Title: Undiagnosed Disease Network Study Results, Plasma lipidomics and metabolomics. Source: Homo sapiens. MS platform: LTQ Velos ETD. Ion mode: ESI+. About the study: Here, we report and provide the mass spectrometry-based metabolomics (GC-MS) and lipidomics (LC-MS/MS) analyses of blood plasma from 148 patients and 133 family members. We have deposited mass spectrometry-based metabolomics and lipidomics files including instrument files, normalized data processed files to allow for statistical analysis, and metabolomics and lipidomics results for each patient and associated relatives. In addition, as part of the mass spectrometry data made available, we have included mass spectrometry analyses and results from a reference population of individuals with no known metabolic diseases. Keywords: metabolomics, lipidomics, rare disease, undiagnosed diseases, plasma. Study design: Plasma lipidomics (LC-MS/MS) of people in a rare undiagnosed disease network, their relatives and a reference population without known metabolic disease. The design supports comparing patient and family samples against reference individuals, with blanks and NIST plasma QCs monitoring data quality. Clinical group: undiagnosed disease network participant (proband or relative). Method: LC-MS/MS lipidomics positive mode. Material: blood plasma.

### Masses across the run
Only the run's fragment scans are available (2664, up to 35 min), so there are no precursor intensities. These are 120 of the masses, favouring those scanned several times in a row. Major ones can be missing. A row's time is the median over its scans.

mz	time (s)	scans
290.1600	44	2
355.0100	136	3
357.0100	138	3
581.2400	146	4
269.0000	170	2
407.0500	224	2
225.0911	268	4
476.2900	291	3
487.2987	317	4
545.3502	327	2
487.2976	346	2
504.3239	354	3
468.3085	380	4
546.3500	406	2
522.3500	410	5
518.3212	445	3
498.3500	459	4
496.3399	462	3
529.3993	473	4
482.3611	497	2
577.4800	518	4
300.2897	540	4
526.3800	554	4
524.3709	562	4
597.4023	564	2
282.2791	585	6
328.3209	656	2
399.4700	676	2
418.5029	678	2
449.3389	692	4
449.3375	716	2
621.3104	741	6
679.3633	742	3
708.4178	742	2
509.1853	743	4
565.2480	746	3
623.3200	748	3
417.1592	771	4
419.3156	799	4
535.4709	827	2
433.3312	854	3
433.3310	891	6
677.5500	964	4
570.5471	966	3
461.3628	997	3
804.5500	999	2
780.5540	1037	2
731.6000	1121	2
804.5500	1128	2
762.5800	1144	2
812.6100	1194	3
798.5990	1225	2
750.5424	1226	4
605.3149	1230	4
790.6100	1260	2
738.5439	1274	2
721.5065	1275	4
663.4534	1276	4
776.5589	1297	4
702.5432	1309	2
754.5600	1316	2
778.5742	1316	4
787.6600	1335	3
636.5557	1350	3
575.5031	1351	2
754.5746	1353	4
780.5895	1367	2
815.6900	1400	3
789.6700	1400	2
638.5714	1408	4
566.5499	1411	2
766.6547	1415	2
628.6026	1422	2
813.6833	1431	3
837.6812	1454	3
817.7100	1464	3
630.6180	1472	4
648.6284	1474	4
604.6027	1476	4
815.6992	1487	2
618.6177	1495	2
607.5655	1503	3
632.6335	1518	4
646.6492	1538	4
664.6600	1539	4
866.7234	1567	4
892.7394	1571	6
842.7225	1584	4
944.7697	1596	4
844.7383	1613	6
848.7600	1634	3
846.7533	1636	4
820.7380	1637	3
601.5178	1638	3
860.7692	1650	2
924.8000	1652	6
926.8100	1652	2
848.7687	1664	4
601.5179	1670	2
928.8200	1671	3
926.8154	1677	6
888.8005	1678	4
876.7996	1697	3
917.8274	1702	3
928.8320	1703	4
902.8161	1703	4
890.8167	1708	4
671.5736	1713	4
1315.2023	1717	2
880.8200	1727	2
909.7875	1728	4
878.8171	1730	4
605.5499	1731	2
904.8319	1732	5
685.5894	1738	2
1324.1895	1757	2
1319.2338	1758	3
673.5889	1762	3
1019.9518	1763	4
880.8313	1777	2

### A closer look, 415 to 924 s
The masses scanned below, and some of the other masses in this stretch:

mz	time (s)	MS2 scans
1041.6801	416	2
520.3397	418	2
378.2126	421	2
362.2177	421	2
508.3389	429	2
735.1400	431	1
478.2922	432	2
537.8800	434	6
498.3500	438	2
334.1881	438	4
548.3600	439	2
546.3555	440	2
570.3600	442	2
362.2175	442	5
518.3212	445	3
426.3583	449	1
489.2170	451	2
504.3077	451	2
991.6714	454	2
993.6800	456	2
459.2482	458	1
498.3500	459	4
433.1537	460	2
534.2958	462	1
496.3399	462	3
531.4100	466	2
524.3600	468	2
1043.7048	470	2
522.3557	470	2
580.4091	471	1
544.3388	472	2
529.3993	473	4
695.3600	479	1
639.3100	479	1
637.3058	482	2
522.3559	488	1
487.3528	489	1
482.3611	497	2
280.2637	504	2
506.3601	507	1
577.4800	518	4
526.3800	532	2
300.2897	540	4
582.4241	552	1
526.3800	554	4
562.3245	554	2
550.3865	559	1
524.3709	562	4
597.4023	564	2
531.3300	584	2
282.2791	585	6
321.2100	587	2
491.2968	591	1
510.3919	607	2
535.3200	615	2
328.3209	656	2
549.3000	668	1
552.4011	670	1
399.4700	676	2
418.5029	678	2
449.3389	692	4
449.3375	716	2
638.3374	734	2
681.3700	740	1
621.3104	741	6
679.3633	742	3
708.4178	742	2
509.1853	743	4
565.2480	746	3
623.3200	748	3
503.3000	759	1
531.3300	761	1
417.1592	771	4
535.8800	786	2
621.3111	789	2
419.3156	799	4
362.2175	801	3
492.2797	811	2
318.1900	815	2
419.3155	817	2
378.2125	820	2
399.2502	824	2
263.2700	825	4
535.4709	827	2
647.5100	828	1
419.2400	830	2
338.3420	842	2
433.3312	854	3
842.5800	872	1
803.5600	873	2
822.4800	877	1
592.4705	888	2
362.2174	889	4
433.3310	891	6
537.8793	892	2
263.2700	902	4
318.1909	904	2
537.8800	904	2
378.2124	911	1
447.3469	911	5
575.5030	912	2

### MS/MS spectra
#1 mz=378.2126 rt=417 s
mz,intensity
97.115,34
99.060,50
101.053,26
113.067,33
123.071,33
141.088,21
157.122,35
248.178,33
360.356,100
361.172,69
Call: Ion formula probably C17H32NO8+. A better scan would help confirm this.

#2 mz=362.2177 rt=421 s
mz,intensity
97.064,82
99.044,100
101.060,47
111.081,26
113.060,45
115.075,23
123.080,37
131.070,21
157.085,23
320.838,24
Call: C17H32NO7+; most likely C17H28O7 as [M+NH4]+. No structure assigned.
Annotated peaks:
- 97.064 C6H9O+
- 99.044 C5H7O2+
- 101.060 C5H9O2+
- 111.081 C7H11O+
- 113.060 C6H9O2+
- 115.075 C6H11O2+
- 123.080 C8H11O+
- 131.070 C6H11O3+
- 157.085 C8H13O3+

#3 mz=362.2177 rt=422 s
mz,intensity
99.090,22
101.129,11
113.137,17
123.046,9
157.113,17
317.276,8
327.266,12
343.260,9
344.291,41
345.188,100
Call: Ion formula C17H32NO7+; adduct and structure open. A better scan would help confirm this.

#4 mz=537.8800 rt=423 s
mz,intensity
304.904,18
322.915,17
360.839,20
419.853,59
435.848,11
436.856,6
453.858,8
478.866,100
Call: Likely inorganic or metal-containing ion.

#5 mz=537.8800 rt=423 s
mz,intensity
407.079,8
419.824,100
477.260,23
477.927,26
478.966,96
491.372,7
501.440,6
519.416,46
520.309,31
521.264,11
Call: Likely inorganic or metal-containing ion. A better scan would help confirm this.

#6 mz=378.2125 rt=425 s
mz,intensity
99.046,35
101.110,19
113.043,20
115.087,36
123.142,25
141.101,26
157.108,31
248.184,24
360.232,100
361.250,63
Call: Ion formula probably C17H32NO8+. A better scan would help confirm this.

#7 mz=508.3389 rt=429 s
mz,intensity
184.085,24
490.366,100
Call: Ion formula probably C25H51NO7P+. A better scan would help confirm this. Much of the strong signal is not assigned to this ion.

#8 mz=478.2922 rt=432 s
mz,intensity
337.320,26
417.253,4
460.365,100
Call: Ion formula C23H45NO7P+; adduct and structure open. A better scan would help confirm this. Much of the strong signal is not assigned to this ion.

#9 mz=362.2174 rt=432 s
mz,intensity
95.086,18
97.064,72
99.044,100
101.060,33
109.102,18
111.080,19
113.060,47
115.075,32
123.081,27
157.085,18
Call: C17H32NO7+; most likely C17H28O7 as [M+NH4]+. No structure assigned.
Annotated peaks:
- 95.086 C7H11+
- 97.064 C6H9O+
- 99.044 C5H7O2+
- 101.060 C5H9O2+
- 109.102 C8H13+
- 111.080 C7H11O+
- 113.060 C6H9O2+
- 115.075 C6H11O2+
- 123.081 C8H11O+
- 157.085 C8H13O3+

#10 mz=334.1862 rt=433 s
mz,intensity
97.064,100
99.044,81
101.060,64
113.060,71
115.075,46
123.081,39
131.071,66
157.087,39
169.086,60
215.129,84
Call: C15H28NO7+; most likely C15H24O7 as [M+NH4]+. No structure assigned. A better scan would help confirm this.
Annotated peaks:
- 97.064 C6H9O+
- 99.044 C5H7O2+
- 101.060 C5H9O2+
- 113.060 C6H9O2+
- 115.075 C6H11O2+
- 123.081 C8H11O+
- 131.071 C6H11O3+
- 157.087 C8H13O3+
- 169.086 C9H13O3+

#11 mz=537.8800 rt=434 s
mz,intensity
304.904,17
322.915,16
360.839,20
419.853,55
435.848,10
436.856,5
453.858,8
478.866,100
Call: Likely inorganic or metal-containing ion.

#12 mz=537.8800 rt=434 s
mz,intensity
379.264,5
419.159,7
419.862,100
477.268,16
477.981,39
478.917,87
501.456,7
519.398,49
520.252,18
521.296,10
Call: Likely inorganic or metal-containing ion. A better scan would help confirm this.

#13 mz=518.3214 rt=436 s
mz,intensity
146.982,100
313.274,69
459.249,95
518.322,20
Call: A weak lead: LPC 16:0, C24H50NO7P, [M+Na]+.
Annotated peaks:
- 146.982 C2H5NaO4P+
- 313.274 C19H37O3+
- 459.249 C21H41NaO7P+ (loss of C3H9N)
- 518.322 precursor

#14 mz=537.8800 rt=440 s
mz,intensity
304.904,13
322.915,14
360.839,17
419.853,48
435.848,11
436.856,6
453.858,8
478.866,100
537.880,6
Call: Likely inorganic or metal-containing ion.

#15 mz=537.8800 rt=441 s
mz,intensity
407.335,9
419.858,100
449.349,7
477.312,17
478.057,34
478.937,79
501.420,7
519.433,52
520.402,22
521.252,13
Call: Likely inorganic or metal-containing ion. A better scan would help confirm this.

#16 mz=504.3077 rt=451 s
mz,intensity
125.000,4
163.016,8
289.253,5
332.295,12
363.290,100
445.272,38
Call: Level 3: LPE 20:3 | C25H46NO7P | [M+H]+. The chain is known only by its carbons and double bonds.
Annotated peaks:
- 163.016 C5H8O4P+
- 289.253 C20H33O+
- 332.295 C22H38NO+
- 363.290 C23H39O3+
- 445.272 C23H42O6P+ (loss of C2H5NO)

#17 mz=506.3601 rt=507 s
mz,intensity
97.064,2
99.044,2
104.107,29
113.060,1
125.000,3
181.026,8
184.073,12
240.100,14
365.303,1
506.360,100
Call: [M+H]+ of LPC O-18:2, C26H52NO6P.
Annotated peaks:
- 97.064 C6H9O+
- 99.044 C5H7O2+
- 104.107 C5H14NO+
- 113.060 C6H9O2+
- 125.000 C2H6O4P+
- 181.026 C5H10O5P+
- 184.073 C5H15NO4P+
- 240.100 C8H19NO5P+
- 365.303 C23H41O3+
- 506.360 precursor

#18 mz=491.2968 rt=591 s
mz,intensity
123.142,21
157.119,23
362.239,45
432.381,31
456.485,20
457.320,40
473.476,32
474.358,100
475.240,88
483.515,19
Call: No confident formula. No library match.

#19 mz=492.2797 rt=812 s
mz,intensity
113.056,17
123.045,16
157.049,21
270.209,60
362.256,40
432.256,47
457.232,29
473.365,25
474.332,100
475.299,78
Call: No confident formula. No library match.

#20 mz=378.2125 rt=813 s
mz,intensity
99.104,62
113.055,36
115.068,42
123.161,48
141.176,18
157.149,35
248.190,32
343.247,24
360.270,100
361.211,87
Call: Ion formula probably C17H32NO8+. A better scan would help confirm this.

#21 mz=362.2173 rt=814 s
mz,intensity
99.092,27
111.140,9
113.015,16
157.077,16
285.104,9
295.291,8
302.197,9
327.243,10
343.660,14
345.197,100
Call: Ion formula C17H32NO7+; adduct and structure open. A better scan would help confirm this.

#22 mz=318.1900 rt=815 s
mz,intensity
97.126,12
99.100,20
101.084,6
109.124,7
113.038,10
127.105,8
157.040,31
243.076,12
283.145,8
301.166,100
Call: C15H28NO6+; most likely C15H24O6 as [M+NH4]+. No structure assigned. A better scan would help confirm this.
Annotated peaks:
- 113.038 C9H5+
- 301.166 C15H25O6+ (loss of NH3)
Structure candidates for C15H24O6 [M+NH4]+, most likely first:
- CC=COC1C(C2COC(C)(C)O2)OC2OC(C)(C)OC21 (0.10)
- other (0.90)

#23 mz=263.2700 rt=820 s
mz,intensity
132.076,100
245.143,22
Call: Ion formula probably C14H35N2O2+. A better scan would help confirm this. Much of the strong signal is not assigned to this ion.

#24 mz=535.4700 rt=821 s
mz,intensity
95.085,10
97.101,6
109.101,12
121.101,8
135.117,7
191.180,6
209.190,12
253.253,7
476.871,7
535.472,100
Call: Ion formula probably C34H63O4+.
Annotated peaks:
- 95.085 C7H11+
- 97.101 C7H13+
- 109.101 C8H13+
- 121.101 C9H13+
- 135.117 C10H15+
- 191.180 C14H23+
- 209.190 C14H25O+
- 253.253 C17H33O+
- 535.472 precursor

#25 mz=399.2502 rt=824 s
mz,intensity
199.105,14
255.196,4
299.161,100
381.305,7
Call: Tentatively Tri(butoxyethyl)phosphate, CCCCOCCOP(=O)(OCCOCCCC)OCCOCCCC or a related isomer (C18H39O7P, [M+H]+).
Annotated peaks:
- 255.196 C15H27O3+
- 299.161 C12H28O6P+
Structure candidates for C18H39O7P [M+H]+, most likely first:
- Tri(butoxyethyl)phosphate, CCCCOCCOP(=O)(OCCOCCCC)OCCOCCCC (0.34)
- other (0.66)

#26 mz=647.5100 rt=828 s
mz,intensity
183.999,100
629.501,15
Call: Ion formula probably C35H72N2O6P+. A better scan would help confirm this.

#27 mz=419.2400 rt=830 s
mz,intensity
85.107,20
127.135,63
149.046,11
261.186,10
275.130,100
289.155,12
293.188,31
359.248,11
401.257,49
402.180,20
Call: Ion formula probably C22H36NaO6+. Much of the strong signal is not assigned to this ion.

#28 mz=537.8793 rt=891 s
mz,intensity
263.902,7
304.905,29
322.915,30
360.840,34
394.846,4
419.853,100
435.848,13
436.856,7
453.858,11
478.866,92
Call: Likely inorganic or metal-containing ion.

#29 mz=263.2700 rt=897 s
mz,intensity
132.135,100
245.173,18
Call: Ion formula probably C14H35N2O2+. A better scan would help confirm this. Much of the strong signal is not assigned to this ion.

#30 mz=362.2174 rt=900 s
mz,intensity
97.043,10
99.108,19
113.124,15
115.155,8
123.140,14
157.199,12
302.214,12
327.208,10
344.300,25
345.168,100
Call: Ion formula C17H32NO7+; adduct and structure open. A better scan would help confirm this.

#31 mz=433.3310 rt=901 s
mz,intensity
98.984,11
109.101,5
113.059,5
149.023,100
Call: Ion formula probably C27H45O4+.
Annotated peaks:
- 109.101 C8H13+
- 113.059 C6H9O2+
- 149.023 C8H5O3+

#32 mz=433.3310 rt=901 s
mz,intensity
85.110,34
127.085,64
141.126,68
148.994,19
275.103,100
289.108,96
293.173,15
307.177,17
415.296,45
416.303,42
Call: Ion formula probably C27H45O4+. A better scan would help confirm this. Much of the strong signal is not assigned to this ion.

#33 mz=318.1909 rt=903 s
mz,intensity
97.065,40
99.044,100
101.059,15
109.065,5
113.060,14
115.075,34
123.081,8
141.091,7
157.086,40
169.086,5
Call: C15H28NO6+; most likely C15H24O6 as [M+NH4]+. No structure assigned.
Annotated peaks:
- 97.065 C6H9O+
- 99.044 C5H7O2+
- 101.059 C5H9O2+
- 109.065 C7H9O+
- 113.060 C6H9O2+
- 115.075 C6H11O2+
- 123.081 C8H11O+
- 141.091 C8H13O2+
- 157.086 C8H13O3+
- 169.086 C9H13O3+
Structure candidates for C15H24O6 [M+NH4]+, most likely first:
- CC=COC1C(C2COC(C)(C)O2)OC2OC(C)(C)OC21 (0.11)
- other (0.89)

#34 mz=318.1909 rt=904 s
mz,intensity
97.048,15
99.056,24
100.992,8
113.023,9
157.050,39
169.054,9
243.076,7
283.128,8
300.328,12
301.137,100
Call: Ion formula C15H28NO6+; adduct and structure open. A better scan would help confirm this. Much of the strong signal is not assigned to this ion.

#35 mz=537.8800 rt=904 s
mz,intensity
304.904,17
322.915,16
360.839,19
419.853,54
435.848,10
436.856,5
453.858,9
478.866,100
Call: Likely inorganic or metal-containing ion.

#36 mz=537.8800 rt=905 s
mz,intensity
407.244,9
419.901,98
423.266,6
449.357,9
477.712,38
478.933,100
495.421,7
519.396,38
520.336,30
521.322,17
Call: Likely inorganic or metal-containing ion. A better scan would help confirm this.

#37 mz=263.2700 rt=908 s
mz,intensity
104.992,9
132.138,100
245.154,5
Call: Ion formula probably C14H35N2O2+.
Annotated peaks:
- 132.138 C7H18NO+

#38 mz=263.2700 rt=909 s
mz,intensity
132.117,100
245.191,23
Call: Ion formula probably C14H35N2O2+. A better scan would help confirm this. Much of the strong signal is not assigned to this ion.

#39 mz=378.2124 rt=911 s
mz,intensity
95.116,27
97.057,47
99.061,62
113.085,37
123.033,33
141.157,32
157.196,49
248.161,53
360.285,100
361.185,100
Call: By mass alone: 157.196 C11H25+. No confident formula. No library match.

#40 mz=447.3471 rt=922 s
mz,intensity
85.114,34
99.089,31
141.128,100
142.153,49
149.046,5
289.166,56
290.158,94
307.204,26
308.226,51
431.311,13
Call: Ion formula probably C28H47O4+. Much of the strong signal is not assigned to this ion.

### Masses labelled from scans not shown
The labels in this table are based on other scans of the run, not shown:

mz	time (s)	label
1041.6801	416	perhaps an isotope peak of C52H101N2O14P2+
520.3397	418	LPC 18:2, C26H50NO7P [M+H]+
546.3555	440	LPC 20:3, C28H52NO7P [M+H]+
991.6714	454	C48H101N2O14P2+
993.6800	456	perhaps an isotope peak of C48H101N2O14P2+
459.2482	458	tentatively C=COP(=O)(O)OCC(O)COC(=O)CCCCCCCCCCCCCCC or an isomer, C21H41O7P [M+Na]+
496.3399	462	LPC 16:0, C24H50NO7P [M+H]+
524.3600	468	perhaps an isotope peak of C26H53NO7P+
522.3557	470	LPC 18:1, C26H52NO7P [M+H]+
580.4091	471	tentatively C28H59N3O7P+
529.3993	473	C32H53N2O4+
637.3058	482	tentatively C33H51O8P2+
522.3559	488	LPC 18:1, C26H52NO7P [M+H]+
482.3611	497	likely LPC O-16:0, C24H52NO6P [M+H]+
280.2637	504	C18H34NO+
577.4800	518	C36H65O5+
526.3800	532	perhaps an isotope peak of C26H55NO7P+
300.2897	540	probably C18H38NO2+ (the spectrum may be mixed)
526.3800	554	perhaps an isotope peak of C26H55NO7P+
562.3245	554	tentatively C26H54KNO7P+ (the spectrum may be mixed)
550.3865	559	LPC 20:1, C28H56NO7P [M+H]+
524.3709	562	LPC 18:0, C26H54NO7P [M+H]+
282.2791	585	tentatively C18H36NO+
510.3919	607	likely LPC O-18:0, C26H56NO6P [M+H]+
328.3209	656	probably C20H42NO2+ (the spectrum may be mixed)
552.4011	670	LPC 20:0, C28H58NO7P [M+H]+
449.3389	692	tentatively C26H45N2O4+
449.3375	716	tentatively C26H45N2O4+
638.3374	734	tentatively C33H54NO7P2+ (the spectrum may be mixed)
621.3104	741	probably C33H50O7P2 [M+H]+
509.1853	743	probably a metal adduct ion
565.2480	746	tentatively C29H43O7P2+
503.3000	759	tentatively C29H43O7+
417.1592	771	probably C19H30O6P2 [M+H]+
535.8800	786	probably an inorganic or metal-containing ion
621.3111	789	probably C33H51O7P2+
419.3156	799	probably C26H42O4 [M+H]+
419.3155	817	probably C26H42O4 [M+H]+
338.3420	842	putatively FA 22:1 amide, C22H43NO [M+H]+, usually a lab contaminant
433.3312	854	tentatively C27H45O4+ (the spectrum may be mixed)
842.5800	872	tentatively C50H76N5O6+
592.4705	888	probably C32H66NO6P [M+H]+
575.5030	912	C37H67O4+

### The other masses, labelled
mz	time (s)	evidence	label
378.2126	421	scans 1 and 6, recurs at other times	tentatively C17H32NO8+ (perhaps background, or a peak's tail)
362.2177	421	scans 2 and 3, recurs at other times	probably C17H28O7 [M+NH4]+ (perhaps background, or a peak's tail)
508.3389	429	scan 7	tentatively C25H51NO7P+ (the spectrum may be mixed)
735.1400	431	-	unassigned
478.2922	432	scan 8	probably C23H45NO7P+ (the spectrum may be mixed)
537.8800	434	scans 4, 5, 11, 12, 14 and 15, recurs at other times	probably an inorganic or metal-containing ion (perhaps background, or a peak's tail)
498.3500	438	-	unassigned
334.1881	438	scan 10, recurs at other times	probably C15H24O7 [M+NH4]+ (perhaps background, or a peak's tail)
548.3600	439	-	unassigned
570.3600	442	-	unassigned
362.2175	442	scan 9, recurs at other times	probably C17H28O7 [M+NH4]+ (perhaps background, or a peak's tail)
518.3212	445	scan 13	tentatively LPC 16:0, C24H50NO7P [M+Na]+
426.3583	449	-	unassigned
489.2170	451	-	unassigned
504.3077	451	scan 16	LPE 20:3, C25H46NO7P [M+H]+
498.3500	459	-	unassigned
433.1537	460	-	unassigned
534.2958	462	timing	probably [M+K]+ of the molecule that gives 496.3399 (LPC 16:0)
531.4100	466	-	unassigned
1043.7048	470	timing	probably [2M+H]+ of the molecule that gives 522.3557 (LPC 18:1)
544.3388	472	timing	probably [M+Na]+ of the molecule that gives 522.3557 (LPC 18:1)
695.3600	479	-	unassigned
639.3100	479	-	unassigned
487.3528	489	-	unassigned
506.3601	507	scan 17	LPC O-18:2, C26H52NO6P [M+H]+
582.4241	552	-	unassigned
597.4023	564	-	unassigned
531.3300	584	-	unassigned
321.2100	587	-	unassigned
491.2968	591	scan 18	unassigned
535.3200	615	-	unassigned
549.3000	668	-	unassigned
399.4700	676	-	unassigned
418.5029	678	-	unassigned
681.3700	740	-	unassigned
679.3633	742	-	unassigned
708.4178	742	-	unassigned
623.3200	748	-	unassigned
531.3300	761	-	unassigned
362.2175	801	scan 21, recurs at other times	probably C17H32NO7+ (perhaps background, or a peak's tail)
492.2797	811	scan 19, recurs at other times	unassigned (perhaps background, or a peak's tail)
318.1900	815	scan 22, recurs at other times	probably C15H24O6 [M+NH4]+ (perhaps background, or a peak's tail)
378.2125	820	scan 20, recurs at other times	tentatively C17H32NO8+ (perhaps background, or a peak's tail)
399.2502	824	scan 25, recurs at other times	tentatively Tri(butoxyethyl)phosphate or an isomer, C18H39O7P [M+H]+, usually a lab contaminant (perhaps background, or a peak's tail)
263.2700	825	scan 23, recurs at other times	tentatively C14H35N2O2+ (the spectrum may be mixed) (perhaps background, or a peak's tail)
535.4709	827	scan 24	tentatively C34H63O4+
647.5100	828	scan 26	tentatively C35H72N2O6P+
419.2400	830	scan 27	tentatively C22H36NaO6+ (the spectrum may be mixed)
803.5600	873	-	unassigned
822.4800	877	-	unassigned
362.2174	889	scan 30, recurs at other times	probably C17H32NO7+ (perhaps background, or a peak's tail)
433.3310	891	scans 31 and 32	tentatively C27H45O4+
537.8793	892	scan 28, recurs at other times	probably an inorganic or metal-containing ion (perhaps background, or a peak's tail)
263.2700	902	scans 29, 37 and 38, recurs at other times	tentatively C14H35N2O2+ (the spectrum may be mixed) (perhaps background, or a peak's tail)
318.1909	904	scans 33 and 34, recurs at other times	probably C15H24O6 [M+NH4]+ (perhaps background, or a peak's tail)
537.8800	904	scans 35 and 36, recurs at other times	probably an inorganic or metal-containing ion (perhaps background, or a peak's tail)
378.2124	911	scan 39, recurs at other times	unassigned (perhaps background, or a peak's tail)
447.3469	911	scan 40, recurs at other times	tentatively C28H47O4+ (the spectrum may be mixed) (perhaps background, or a peak's tail)

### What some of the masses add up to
- At 462 s, 2 masses probably come from one molecule, LPC 16:0 (C24H50NO7P): 496.3399 [M+H]+ and 534.2958 [M+K]+.
- At 470 s, 3 masses probably come from one molecule, LPC 18:1 (C26H52NO7P): 522.3557 [M+H]+, 544.3388 [M+Na]+ and 1043.7048 [2M+H]+.